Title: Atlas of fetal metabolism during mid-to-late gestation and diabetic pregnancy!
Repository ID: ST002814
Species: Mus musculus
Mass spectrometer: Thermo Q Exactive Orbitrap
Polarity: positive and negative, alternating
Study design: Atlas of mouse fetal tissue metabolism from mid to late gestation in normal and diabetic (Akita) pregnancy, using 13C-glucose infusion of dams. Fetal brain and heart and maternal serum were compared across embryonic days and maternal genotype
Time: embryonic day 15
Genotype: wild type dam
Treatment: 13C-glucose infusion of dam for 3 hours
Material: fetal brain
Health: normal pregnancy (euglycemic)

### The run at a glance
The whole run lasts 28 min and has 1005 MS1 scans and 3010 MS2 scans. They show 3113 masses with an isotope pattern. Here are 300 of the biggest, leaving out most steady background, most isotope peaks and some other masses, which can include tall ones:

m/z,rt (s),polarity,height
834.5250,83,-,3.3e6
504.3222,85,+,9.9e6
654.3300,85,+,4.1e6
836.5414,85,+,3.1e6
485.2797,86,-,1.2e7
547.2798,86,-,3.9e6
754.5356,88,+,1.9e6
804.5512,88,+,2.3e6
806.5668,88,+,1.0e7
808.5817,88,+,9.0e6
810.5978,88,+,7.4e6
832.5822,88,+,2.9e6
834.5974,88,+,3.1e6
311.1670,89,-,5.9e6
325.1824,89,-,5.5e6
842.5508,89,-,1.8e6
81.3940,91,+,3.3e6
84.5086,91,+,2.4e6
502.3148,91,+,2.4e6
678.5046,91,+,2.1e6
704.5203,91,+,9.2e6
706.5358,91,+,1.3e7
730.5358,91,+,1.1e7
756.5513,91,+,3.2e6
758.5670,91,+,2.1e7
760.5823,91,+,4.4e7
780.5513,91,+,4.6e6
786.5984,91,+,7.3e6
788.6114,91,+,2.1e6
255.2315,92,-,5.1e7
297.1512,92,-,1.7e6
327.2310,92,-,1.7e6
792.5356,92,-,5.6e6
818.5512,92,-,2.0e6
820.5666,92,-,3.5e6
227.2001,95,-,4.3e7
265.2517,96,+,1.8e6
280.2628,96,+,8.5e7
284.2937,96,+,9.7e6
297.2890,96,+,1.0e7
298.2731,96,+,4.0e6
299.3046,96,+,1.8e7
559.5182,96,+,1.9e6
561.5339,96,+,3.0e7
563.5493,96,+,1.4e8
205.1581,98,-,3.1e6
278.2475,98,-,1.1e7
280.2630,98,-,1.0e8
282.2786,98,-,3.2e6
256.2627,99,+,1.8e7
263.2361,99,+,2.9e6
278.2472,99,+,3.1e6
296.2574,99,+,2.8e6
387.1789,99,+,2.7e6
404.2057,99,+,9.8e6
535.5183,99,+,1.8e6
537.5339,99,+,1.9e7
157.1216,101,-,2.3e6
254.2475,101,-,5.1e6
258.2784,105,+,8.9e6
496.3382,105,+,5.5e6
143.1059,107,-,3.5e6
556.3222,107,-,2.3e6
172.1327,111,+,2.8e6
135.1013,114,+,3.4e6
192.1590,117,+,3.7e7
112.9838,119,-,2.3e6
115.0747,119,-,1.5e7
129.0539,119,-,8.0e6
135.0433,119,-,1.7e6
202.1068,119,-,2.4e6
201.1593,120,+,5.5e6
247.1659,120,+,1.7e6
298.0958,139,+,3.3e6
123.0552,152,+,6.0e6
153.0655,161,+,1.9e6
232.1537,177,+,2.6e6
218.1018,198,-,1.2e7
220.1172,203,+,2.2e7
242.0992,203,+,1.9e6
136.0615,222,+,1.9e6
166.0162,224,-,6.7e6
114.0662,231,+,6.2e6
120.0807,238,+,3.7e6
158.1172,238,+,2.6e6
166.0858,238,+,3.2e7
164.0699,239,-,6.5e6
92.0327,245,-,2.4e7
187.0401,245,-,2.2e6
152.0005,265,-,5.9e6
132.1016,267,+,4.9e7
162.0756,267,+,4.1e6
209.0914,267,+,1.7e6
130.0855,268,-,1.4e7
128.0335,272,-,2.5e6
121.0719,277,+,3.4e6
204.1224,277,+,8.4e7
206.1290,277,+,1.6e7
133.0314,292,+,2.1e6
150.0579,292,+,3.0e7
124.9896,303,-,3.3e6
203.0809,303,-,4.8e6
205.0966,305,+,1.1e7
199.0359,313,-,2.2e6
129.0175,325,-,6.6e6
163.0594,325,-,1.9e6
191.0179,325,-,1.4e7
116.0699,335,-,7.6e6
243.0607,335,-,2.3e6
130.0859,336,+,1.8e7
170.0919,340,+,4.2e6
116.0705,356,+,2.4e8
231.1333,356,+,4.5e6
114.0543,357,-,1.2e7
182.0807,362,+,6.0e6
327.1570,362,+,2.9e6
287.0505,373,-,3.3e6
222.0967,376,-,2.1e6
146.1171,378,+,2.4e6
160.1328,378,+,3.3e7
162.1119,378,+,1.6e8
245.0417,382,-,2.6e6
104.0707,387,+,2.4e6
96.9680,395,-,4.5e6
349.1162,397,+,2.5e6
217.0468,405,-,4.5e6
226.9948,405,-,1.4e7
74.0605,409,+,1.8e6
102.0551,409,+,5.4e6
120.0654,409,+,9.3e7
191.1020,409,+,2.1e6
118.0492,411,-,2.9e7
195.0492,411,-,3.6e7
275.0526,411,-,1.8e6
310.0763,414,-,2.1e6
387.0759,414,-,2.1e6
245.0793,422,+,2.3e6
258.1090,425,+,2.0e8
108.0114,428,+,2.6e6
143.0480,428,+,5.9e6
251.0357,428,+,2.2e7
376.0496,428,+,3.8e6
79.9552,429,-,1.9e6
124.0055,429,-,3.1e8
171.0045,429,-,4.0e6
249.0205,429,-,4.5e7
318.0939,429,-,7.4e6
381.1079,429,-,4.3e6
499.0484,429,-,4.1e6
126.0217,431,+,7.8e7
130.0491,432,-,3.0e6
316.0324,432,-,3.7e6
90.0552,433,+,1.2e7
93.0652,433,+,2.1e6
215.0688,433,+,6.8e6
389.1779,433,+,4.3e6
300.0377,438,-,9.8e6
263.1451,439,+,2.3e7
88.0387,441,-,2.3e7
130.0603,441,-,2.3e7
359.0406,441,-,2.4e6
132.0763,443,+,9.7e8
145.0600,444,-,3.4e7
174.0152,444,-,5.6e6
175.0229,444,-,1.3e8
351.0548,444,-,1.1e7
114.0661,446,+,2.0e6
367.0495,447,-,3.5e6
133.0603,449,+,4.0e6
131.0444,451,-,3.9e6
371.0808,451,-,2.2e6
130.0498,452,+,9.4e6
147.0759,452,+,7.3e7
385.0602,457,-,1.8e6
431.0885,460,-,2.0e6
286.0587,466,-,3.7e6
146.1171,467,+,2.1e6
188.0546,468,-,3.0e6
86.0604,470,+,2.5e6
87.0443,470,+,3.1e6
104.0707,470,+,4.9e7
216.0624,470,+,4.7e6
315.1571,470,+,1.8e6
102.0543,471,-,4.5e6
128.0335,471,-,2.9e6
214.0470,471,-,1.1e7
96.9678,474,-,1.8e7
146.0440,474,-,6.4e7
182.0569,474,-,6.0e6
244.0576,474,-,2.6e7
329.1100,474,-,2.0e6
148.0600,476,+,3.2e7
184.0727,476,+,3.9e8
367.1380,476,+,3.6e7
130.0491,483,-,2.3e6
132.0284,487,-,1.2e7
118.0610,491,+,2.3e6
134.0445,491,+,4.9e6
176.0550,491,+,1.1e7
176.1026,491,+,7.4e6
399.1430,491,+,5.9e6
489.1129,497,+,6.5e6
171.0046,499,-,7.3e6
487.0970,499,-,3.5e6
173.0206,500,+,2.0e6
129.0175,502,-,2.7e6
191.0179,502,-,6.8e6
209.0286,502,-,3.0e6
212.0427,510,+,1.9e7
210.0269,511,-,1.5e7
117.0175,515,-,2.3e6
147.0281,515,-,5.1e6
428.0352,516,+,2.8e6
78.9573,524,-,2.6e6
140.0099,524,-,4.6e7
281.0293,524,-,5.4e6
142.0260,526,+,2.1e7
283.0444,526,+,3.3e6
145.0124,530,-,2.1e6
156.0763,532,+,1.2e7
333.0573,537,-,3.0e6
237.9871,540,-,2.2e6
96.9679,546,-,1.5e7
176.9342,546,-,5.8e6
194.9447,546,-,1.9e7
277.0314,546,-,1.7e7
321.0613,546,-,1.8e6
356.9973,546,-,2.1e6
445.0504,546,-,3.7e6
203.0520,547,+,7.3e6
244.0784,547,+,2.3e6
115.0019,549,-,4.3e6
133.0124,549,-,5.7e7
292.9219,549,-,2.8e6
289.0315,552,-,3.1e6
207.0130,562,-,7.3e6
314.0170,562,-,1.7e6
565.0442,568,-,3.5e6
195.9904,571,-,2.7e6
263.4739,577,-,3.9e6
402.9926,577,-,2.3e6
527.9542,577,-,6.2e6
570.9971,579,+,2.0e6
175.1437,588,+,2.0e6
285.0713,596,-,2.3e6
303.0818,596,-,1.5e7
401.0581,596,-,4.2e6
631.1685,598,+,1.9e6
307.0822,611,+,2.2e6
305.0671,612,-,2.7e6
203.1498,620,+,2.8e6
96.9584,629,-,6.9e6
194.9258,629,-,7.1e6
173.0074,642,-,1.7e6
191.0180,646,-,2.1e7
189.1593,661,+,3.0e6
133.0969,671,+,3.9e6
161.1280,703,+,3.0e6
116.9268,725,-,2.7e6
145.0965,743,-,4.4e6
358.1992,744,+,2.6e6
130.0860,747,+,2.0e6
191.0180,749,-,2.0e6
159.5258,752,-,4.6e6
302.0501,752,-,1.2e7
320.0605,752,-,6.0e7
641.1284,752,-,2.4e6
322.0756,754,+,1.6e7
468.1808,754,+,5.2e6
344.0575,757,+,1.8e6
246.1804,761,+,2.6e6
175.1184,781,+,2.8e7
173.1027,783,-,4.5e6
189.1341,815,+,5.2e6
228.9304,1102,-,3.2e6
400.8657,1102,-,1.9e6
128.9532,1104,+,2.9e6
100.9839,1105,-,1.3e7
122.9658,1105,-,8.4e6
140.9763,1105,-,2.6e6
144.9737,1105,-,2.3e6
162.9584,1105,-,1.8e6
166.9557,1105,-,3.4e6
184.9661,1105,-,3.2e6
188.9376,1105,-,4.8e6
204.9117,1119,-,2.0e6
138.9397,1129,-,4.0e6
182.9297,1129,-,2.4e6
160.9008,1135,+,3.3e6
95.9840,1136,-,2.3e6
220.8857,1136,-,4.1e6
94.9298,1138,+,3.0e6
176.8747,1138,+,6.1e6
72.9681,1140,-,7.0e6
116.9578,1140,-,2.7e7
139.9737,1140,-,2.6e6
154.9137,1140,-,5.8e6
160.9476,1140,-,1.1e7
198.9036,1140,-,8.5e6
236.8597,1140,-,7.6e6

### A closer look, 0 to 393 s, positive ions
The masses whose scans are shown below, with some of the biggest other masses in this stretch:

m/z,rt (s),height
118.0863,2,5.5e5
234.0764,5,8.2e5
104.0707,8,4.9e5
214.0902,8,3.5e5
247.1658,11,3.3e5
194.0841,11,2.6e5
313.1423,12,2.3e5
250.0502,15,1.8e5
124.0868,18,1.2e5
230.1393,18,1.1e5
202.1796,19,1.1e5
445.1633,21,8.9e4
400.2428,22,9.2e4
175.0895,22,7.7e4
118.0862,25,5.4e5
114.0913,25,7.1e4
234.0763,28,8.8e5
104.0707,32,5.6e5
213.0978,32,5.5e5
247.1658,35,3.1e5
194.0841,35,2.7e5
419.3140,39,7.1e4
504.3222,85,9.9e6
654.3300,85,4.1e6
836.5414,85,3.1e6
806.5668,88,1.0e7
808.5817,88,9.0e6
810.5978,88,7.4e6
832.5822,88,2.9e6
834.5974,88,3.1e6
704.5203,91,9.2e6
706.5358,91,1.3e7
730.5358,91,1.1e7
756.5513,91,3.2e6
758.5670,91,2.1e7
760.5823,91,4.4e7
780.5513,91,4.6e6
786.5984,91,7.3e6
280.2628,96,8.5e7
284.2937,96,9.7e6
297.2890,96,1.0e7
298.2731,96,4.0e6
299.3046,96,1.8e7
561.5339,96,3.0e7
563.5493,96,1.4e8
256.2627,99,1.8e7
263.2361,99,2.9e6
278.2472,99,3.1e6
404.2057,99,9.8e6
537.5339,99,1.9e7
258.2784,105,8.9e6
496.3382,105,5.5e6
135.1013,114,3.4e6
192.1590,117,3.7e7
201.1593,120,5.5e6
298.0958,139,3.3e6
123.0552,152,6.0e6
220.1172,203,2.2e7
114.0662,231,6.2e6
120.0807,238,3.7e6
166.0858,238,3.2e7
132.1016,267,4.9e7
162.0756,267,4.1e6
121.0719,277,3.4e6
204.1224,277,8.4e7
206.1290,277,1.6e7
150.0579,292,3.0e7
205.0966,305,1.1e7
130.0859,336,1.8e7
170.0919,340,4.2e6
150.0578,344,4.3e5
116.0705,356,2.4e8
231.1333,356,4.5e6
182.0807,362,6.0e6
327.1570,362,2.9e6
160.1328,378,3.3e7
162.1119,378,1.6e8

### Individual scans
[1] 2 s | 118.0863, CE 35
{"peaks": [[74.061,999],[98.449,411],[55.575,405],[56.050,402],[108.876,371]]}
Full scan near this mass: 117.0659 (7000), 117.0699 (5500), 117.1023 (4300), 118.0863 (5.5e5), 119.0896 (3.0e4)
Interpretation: Ion formula C5H12NO2+; adduct and structure open. Confidence 0.96.
Assigned peaks:
56.050 = C3H6N+
74.061 = C3H8NO+

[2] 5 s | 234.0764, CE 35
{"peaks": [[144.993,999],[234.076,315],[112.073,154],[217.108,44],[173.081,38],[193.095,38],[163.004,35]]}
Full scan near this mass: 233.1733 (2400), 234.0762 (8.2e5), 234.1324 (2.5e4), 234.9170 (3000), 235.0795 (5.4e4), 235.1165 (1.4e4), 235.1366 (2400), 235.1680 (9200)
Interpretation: Likely formula C7H17NO4S ([M+Na]+, ion C7H17NNaO4S+). Confidence 0.86. Likely class: Organic sulfonic acids and derivatives.
Chance of each structure for C7H17NO4S [M+Na]+:
C[N+](C)(CCO)CCCS(=O)(=O)[O-]: 32%
something else: 68%
Assigned peaks:
112.073 = C4H11NNaO+
144.993 = C3H6NaO3S+
234.076 = C7H17NNaO4S+ precursor

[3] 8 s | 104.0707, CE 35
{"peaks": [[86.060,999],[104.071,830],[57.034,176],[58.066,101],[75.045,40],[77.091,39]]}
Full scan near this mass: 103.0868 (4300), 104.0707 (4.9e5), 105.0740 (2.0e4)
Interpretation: [M+H]+ of C4H9NO2; a weak lead is 3-aminoisobutanoic acid, CC(CN)C(=O)O or something close to it. Confidence 0.70.
Chance of each structure for C4H9NO2 [M+H]+:
3-aminoisobutanoic acid, CC(CN)C(=O)O: 40%
something else: 60%
Assigned peaks:
57.034 = C3H5O+
58.066 = C3H8N+
86.060 = C4H8NO+
104.071 = C4H10NO2+ precursor

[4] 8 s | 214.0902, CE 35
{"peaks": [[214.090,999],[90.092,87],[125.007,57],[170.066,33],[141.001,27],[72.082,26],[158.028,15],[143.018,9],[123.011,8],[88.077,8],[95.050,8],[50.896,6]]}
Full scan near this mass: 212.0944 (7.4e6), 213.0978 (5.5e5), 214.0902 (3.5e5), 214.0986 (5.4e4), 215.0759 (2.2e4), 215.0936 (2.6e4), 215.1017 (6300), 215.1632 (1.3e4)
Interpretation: Precursor loses C4H8 to 158.028. Small ions: 95.050 C6H7O+, 90.092 C4H12NO+, 88.077 C4H10NO+, 72.082 C4H10N+.

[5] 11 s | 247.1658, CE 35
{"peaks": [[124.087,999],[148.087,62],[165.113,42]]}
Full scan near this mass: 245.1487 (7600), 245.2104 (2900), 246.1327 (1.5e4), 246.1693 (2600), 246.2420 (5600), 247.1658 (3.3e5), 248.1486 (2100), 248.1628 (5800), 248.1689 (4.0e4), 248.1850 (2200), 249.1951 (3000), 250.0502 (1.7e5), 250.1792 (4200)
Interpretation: Tentative composition C12H19N6+. Confidence 0.74.
Assigned peaks:
124.087 = C6H10N3+
148.087 = C8H10N3+
165.113 = C8H13N4+

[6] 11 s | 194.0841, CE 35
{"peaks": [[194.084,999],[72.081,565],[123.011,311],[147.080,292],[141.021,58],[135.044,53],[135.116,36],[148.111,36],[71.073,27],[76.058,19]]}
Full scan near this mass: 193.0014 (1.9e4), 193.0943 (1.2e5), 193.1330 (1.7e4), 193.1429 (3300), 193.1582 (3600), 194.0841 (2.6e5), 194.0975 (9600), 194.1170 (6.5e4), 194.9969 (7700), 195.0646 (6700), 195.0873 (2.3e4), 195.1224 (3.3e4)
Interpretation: Tentative composition C7H16NO3S+. Confidence 0.77.
Assigned peaks:
72.081 = C4H10N+
123.011 = C3H7O3S+
194.084 = C7H16NO3S+ precursor

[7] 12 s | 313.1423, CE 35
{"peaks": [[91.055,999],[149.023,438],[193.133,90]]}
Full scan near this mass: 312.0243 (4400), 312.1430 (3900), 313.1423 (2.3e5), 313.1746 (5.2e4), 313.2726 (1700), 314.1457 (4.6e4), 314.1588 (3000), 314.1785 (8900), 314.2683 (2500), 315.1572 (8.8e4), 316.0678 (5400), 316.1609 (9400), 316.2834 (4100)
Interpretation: [M+H]+ of C19H20O4; probably Benzyl butyl phthalate, CCCCOC(=O)c1ccccc1C(=O)OCc1ccccc1 or a near isomer. Confidence 0.86. Likely class: Benzene and substituted derivatives.
Assigned peaks:
91.055 = C7H7+
149.023 = C8H5O3+

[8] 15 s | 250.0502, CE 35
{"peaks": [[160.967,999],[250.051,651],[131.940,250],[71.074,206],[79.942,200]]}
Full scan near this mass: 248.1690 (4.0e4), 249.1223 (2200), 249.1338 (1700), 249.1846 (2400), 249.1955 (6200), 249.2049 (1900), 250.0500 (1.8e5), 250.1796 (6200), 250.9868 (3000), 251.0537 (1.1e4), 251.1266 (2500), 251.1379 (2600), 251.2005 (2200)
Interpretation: Reads as inorganic or metal-containing ion. Confidence 0.65.

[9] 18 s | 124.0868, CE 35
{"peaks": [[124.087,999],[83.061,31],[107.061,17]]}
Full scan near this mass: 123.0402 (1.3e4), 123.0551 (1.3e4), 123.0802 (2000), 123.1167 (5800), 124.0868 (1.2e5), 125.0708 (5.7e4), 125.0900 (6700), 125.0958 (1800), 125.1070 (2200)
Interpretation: Ion formula C6H10N3+; adduct and structure open. A better scan would help confirm this. Confidence 0.98.
Assigned peaks:
83.061 = C4H7N2+
107.061 = C6H7N2+
124.087 = C6H10N3+ precursor

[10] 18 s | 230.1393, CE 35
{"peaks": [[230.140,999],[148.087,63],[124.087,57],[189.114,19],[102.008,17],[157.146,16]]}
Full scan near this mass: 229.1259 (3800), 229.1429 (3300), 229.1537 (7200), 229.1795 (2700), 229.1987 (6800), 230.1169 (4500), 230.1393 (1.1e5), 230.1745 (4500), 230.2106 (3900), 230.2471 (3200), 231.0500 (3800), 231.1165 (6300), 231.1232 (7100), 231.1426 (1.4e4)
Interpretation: Ion formula C12H16N5+; adduct and structure open. A better scan would help confirm this. Confidence 0.98.
Assigned peaks:
124.087 = C6H10N3+
148.087 = C8H10N3+
189.114 = C10H13N4+
230.140 = C12H16N5+ precursor

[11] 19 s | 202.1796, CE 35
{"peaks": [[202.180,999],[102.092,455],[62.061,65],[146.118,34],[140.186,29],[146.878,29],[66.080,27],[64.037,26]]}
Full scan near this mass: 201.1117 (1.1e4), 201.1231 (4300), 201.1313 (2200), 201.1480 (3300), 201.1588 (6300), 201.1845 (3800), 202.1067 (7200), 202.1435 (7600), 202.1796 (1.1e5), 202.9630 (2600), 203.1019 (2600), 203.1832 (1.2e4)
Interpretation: Likely 4-Hydroxy-1-(2-hydroxyethyl)-2,2,6,6-tetramethylpiperidine, CC1(C)CC(O)CC(C)(C)N1CCO (C11H23NO2, [M+H]+). Confidence 0.76. Likely class: Piperidines.
Chance of each structure for C11H23NO2 [M+H]+:
4-Hydroxy-1-(2-hydroxyethyl)-2,2,6,6-tetramethylpiperidine, CC1(C)CC(O)CC(C)(C)N1CCO: 76%
1-(2-hydroxyethyl)-2,2,5,6-tetramethylpiperidin-4-ol, CC1C(O)CC(C)(C)N(CCO)C1C: 4%
1-(2-hydroxyethyl)-2,2,5,5-tetramethylpiperidin-4-ol, CC1(C)CN(CCO)C(C)(C)CC1O: 4%
something else: 16%
Assigned peaks:
62.061 = C2H8NO+
102.092 = C5H12NO+
146.118 = C7H16NO2+
202.180 = C11H24NO2+ precursor

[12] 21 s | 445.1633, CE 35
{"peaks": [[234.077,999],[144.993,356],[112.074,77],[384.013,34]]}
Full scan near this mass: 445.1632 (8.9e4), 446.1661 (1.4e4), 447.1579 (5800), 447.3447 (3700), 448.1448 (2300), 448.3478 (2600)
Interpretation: Tentative composition C14H34N2NaO8S2+. Confidence 0.69.
Assigned peaks:
112.074 = C4H11NNaO+

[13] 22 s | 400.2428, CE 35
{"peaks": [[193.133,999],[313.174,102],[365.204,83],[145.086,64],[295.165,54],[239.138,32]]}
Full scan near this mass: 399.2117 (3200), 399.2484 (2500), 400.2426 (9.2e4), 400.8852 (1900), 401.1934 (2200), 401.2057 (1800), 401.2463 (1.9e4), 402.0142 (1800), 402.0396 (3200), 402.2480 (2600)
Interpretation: Candidate ion formulas, none certain: C19H34N3O6+ 0.48.

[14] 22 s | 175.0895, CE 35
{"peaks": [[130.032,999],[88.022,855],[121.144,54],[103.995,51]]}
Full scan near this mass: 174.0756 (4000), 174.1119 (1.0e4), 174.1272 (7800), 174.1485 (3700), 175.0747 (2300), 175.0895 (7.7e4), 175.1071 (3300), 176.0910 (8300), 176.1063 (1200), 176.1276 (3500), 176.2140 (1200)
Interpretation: Tentatively N,N-dimethylmorpholine-4-carbothioamide, CN(C)C(=S)N1CCOCC1 (C7H14N2OS, [M+H]+). A better scan would help confirm this. Confidence 0.55.
Chance of each structure for C7H14N2OS [M+H]+:
N,N-dimethylmorpholine-4-carbothioamide, CN(C)C(=S)N1CCOCC1: 55%
something else: 45%
Assigned peaks:
88.022 = C3H6NS+
130.032 = C5H8NOS+

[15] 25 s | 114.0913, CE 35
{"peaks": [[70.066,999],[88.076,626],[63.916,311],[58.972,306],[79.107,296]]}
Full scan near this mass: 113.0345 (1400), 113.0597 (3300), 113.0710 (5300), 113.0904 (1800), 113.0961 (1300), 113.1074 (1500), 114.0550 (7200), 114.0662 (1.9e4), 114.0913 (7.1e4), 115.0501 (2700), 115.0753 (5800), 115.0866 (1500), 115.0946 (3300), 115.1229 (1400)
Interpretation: Likely formula C6H11NO ([M+H]+, ion C6H12NO+). Confidence 0.77.
Chance of each structure for C6H11NO [M+H]+:
2,4,5-trimethyl-2,5-dihydro-1,3-oxazole, CC1=NC(C)OC1C: 14%
something else: 86%
Assigned peaks:
70.066 = C4H8N+
88.076 = C4H10NO+

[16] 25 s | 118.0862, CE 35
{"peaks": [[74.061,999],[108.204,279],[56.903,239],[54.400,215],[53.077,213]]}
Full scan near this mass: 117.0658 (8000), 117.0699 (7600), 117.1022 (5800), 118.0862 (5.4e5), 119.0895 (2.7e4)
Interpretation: Tentative composition C5H12NO2+. Confidence 0.89.
Assigned peaks:
74.061 = C3H8NO+

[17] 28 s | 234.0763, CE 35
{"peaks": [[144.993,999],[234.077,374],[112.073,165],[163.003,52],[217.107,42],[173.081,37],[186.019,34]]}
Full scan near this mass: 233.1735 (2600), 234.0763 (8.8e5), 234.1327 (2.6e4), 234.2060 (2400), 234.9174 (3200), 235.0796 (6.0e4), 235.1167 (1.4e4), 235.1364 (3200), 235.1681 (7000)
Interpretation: Likely formula C7H17NO4S ([M+Na]+, ion C7H17NNaO4S+). Confidence 0.87. Likely class: Organic sulfonic acids and derivatives.
Chance of each structure for C7H17NO4S [M+Na]+:
C[N+](C)(CCO)CCCS(=O)(=O)[O-]: 32%
something else: 68%
Assigned peaks:
112.073 = C4H11NNaO+
144.993 = C3H6NaO3S+
163.003 = C3H8NaO4S+
234.077 = C7H17NNaO4S+ precursor

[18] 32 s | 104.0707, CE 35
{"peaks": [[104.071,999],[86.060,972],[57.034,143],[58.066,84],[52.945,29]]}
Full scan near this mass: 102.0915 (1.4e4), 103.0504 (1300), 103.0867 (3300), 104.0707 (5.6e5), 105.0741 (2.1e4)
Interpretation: [M+H]+ of C4H9NO2; a weak lead is 3-aminoisobutanoic acid, CC(CN)C(=O)O or something close to it. Confidence 0.70.
Chance of each structure for C4H9NO2 [M+H]+:
3-aminoisobutanoic acid, CC(CN)C(=O)O: 40%
something else: 60%
Assigned peaks:
57.034 = C3H5O+
58.066 = C3H8N+
86.060 = C4H8NO+
104.071 = C4H10NO2+ precursor

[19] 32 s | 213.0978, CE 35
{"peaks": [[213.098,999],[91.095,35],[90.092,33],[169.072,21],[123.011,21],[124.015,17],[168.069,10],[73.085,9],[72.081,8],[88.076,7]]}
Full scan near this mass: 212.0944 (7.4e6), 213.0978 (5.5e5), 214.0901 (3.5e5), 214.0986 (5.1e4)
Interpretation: Ion formula C7H18NO4S+; adduct and structure open. What was isolated is the M+1 isotope of that ion.

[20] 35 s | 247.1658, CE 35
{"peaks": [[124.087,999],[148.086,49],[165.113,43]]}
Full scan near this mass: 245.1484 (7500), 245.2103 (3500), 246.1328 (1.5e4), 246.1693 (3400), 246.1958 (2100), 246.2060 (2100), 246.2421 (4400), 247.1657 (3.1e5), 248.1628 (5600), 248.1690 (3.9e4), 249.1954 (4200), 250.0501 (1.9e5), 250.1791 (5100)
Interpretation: Tentative composition C12H19N6+. Confidence 0.74.
Assigned peaks:
124.087 = C6H10N3+
148.086 = C8H10N3+
165.113 = C8H13N4+

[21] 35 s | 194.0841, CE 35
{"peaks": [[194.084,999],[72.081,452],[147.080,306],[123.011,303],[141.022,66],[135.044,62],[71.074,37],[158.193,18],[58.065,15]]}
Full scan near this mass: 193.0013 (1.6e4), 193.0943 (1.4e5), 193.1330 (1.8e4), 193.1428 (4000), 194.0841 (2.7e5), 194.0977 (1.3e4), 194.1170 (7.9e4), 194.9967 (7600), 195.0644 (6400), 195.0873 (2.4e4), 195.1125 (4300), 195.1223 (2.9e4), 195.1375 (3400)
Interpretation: Tentative composition C7H16NO3S+. Confidence 0.77.
Assigned peaks:
72.081 = C4H10N+
123.011 = C3H7O3S+
194.084 = C7H16NO3S+ precursor

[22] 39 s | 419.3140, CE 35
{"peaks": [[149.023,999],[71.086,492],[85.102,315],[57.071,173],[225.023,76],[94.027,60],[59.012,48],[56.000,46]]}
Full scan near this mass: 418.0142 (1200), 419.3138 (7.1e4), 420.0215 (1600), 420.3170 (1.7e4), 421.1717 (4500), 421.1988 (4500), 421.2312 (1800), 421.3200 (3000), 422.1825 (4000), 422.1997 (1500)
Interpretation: Likely formula C26H42O4 ([M+H]+, ion C26H43O4+). Confidence 0.98. Likely class: Benzene and substituted derivatives.
Assigned peaks:
57.071 = C4H9+
59.012 = C2H3O2+
71.086 = C5H11+
85.102 = C6H13+
149.023 = C8H5O3+

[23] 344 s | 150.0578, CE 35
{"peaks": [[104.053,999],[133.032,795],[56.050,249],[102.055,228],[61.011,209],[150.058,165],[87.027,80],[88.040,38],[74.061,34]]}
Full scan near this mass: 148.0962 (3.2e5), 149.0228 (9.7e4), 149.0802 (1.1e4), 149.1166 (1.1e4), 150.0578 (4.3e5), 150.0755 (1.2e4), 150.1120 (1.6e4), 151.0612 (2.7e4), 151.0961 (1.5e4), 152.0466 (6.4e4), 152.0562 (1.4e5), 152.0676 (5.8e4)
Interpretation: C5H11NO2S, seen as [M+H]+. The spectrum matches Methionine, CSCCC(N)C(=O)O (MSI level 2). Regioisomers cannot be ruled out by MS2. Belongs to Organic acids and derivatives > Carboxylic acids and derivatives.
Assigned peaks:
56.050 = C3H6N+
61.011 = C2H5S+
74.061 = C3H8NO+
87.027 = C4H7S+
102.055 = C4H8NO2+
104.053 = C4H10NS+
133.032 = C5H9O2S+
150.058 = C5H12NO2S+ precursor

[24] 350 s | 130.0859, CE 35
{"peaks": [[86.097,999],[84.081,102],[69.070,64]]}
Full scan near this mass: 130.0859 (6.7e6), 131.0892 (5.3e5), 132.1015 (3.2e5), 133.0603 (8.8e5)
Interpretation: Ion formula C6H12NO2+; adduct and structure open. Confidence 1.00.
Assigned peaks:
69.070 = C5H9+
84.081 = C5H10N+
86.097 = C5H12N+

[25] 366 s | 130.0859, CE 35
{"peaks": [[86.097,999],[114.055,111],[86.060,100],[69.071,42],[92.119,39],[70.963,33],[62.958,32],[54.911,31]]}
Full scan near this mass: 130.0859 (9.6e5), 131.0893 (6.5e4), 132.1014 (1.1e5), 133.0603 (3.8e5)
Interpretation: Ion formula C6H12NO2+; adduct and structure open. Confidence 1.00.
Assigned peaks:
69.071 = C5H9+
86.060 = C4H8NO+
86.097 = C5H12N+
114.055 = C5H8NO2+

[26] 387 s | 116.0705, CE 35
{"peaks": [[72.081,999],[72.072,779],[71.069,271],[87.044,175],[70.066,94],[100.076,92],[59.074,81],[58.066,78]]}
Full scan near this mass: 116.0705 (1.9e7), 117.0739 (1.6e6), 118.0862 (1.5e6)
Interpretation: Likely formula C5H9NO2 ([M+H]+, ion C5H10NO2+). Confidence 0.96.
Chance of each structure for C5H9NO2 [M+H]+:
Proline, O=C(O)C1CCCN1: 39%
something else: 61%
Assigned peaks:
58.066 = C3H8N+
70.066 = C4H8N+
72.081 = C4H10N+
87.044 = C4H7O2+

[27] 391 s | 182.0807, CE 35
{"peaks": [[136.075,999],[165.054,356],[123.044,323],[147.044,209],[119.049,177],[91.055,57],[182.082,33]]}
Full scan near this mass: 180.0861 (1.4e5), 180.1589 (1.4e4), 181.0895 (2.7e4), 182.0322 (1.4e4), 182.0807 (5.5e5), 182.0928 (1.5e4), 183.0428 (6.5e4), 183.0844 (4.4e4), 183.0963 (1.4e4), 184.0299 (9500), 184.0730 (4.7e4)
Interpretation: Putatively Tyrosine (C9H11NO3, [M+H]+): OC(=O)C(N)Cc1ccc(O)cc1. Belongs to Organic acids and derivatives / Carboxylic acids and derivatives.
Assigned peaks:
91.055 = C7H7+
119.049 = C8H7O+
123.044 = C7H7O2+
136.075 = C8H10NO+
147.044 = C9H7O2+
165.054 = C9H9O3+
182.082 = C9H12NO3+ precursor

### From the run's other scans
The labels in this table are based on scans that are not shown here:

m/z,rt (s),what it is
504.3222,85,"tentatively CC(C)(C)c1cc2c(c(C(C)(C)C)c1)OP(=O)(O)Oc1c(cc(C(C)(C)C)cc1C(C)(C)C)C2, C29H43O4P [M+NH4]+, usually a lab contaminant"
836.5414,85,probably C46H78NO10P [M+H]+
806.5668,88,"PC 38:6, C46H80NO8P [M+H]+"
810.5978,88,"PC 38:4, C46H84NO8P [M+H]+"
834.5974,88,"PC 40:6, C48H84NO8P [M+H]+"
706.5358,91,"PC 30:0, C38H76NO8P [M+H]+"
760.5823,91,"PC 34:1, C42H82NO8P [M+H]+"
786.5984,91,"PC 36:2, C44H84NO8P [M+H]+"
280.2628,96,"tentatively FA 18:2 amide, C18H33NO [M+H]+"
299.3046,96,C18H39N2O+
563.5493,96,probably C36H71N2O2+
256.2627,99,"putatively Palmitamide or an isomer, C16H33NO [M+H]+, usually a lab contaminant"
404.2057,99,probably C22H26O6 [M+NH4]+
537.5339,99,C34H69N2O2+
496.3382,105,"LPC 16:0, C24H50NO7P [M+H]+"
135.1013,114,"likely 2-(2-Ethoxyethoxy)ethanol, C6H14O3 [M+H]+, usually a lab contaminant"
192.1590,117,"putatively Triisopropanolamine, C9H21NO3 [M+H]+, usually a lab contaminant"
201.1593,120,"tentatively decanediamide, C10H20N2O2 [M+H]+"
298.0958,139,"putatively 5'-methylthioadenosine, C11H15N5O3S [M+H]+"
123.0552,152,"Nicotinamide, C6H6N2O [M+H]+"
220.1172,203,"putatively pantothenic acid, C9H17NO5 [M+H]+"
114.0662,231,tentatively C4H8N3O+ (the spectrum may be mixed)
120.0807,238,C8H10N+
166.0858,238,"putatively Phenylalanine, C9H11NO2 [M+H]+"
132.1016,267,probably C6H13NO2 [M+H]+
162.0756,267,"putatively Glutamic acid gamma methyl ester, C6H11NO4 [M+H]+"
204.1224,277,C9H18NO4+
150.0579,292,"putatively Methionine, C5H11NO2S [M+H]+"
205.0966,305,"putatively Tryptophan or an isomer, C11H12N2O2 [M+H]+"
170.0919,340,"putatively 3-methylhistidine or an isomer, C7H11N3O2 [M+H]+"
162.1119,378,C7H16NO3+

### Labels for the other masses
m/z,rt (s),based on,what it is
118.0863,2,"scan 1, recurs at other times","C5H12NO2+ (perhaps background, or a peak's tail)"
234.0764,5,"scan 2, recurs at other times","probably C7H17NO4S [M+Na]+ (perhaps background, or a peak's tail)"
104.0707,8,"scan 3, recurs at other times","tentatively 3-aminoisobutanoic acid or an isomer, C4H9NO2 [M+H]+ (perhaps background, or a peak's tail)"
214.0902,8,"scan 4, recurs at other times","unlabelled (perhaps background, or a peak's tail)"
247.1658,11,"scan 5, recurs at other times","tentatively C12H19N6+ (perhaps background, or a peak's tail)"
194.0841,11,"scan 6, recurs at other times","tentatively C7H16NO3S+ (perhaps background, or a peak's tail)"
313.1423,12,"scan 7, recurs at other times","likely Benzyl butyl phthalate or an isomer, C19H20O4 [M+H]+, usually a lab contaminant (perhaps background, or a peak's tail)"
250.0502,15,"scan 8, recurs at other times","probably an inorganic or metal-containing ion (perhaps background, or a peak's tail)"
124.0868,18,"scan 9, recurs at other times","probably C6H10N3+ (perhaps background, or a peak's tail)"
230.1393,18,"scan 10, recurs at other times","probably C12H16N5+ (perhaps background, or a peak's tail)"
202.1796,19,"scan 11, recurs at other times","likely 4-Hydroxy-1-(2-hydroxyethyl)-2,2,6,6-tetramethylpiperidine, C11H23NO2 [M+H]+, usually a lab contaminant (perhaps background, or a peak's tail)"
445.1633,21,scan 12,tentatively C14H34N2NaO8S2+
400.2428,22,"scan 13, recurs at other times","unlabelled (perhaps background, or a peak's tail)"
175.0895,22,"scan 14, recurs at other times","tentatively N,N-dimethylmorpholine-4-carbothioamide, C7H14N2OS [M+H]+ (perhaps background, or a peak's tail)"
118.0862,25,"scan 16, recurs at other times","tentatively C5H12NO2+ (perhaps background, or a peak's tail)"
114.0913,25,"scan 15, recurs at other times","probably C6H11NO [M+H]+ (perhaps background, or a peak's tail)"
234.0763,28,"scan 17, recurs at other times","probably C7H17NO4S [M+Na]+ (perhaps background, or a peak's tail)"
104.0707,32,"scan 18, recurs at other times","tentatively 3-aminoisobutanoic acid or an isomer, C4H9NO2 [M+H]+ (perhaps background, or a peak's tail)"
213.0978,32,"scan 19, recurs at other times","perhaps an isotope peak of C7H18NO4S+ (perhaps background, or a peak's tail)"
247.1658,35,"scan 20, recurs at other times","tentatively C12H19N6+ (perhaps background, or a peak's tail)"
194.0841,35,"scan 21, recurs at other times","tentatively C7H16NO3S+ (perhaps background, or a peak's tail)"
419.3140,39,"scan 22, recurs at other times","probably C26H42O4 [M+H]+ (perhaps background, or a peak's tail)"
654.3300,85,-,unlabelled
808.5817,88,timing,probably [M+Na]+ of the molecule that gives 786.5984 (PC 36:2)
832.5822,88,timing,probably [M+Na]+ of the molecule that gives 810.5978 (PC 38:4)
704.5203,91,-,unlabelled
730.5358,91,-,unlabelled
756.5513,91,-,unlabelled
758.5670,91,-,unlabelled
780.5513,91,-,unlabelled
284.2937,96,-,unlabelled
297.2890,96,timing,probably [M+NH4]+ of the molecule that gives 280.2628 (tentatively FA 18:2 amide)
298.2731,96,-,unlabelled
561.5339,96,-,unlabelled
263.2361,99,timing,probably [M+H-NH3]+ of the molecule that gives 280.2628 (tentatively FA 18:2 amide)
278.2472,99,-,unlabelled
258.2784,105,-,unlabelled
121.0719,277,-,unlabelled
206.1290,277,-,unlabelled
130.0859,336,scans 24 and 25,C6H12NO2+
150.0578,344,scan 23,"putatively Methionine, C5H11NO2S [M+H]+"
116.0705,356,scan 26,probably C5H9NO2 [M+H]+
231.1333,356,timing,probably [2M+H]+ of the molecule that gives 116.0705 (C5H9NO2)
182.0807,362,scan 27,"putatively Tyrosine, C9H11NO3 [M+H]+"
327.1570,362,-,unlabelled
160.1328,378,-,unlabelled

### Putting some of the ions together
- At 88 s, 2 masses probably come from one molecule, PC 38:4 (C46H84NO8P): 810.5978 [M+H]+ and 832.5822 [M+Na]+.
- At 91 s, 2 masses probably come from one molecule, PC 36:2 (C44H84NO8P): 786.5984 [M+H]+ and 808.5817 [M+Na]+.
- At 96 s, 3 masses probably come from one molecule, tentatively FA 18:2 amide (C18H33NO): 280.2628 [M+H]+, 297.2890 [M+NH4]+ and 263.2361 [M+H-NH3]+.
- At 356 s, 2 masses probably come from one molecule, C5H9NO2: 116.0705 [M+H]+ and 231.1333 [2M+H]+.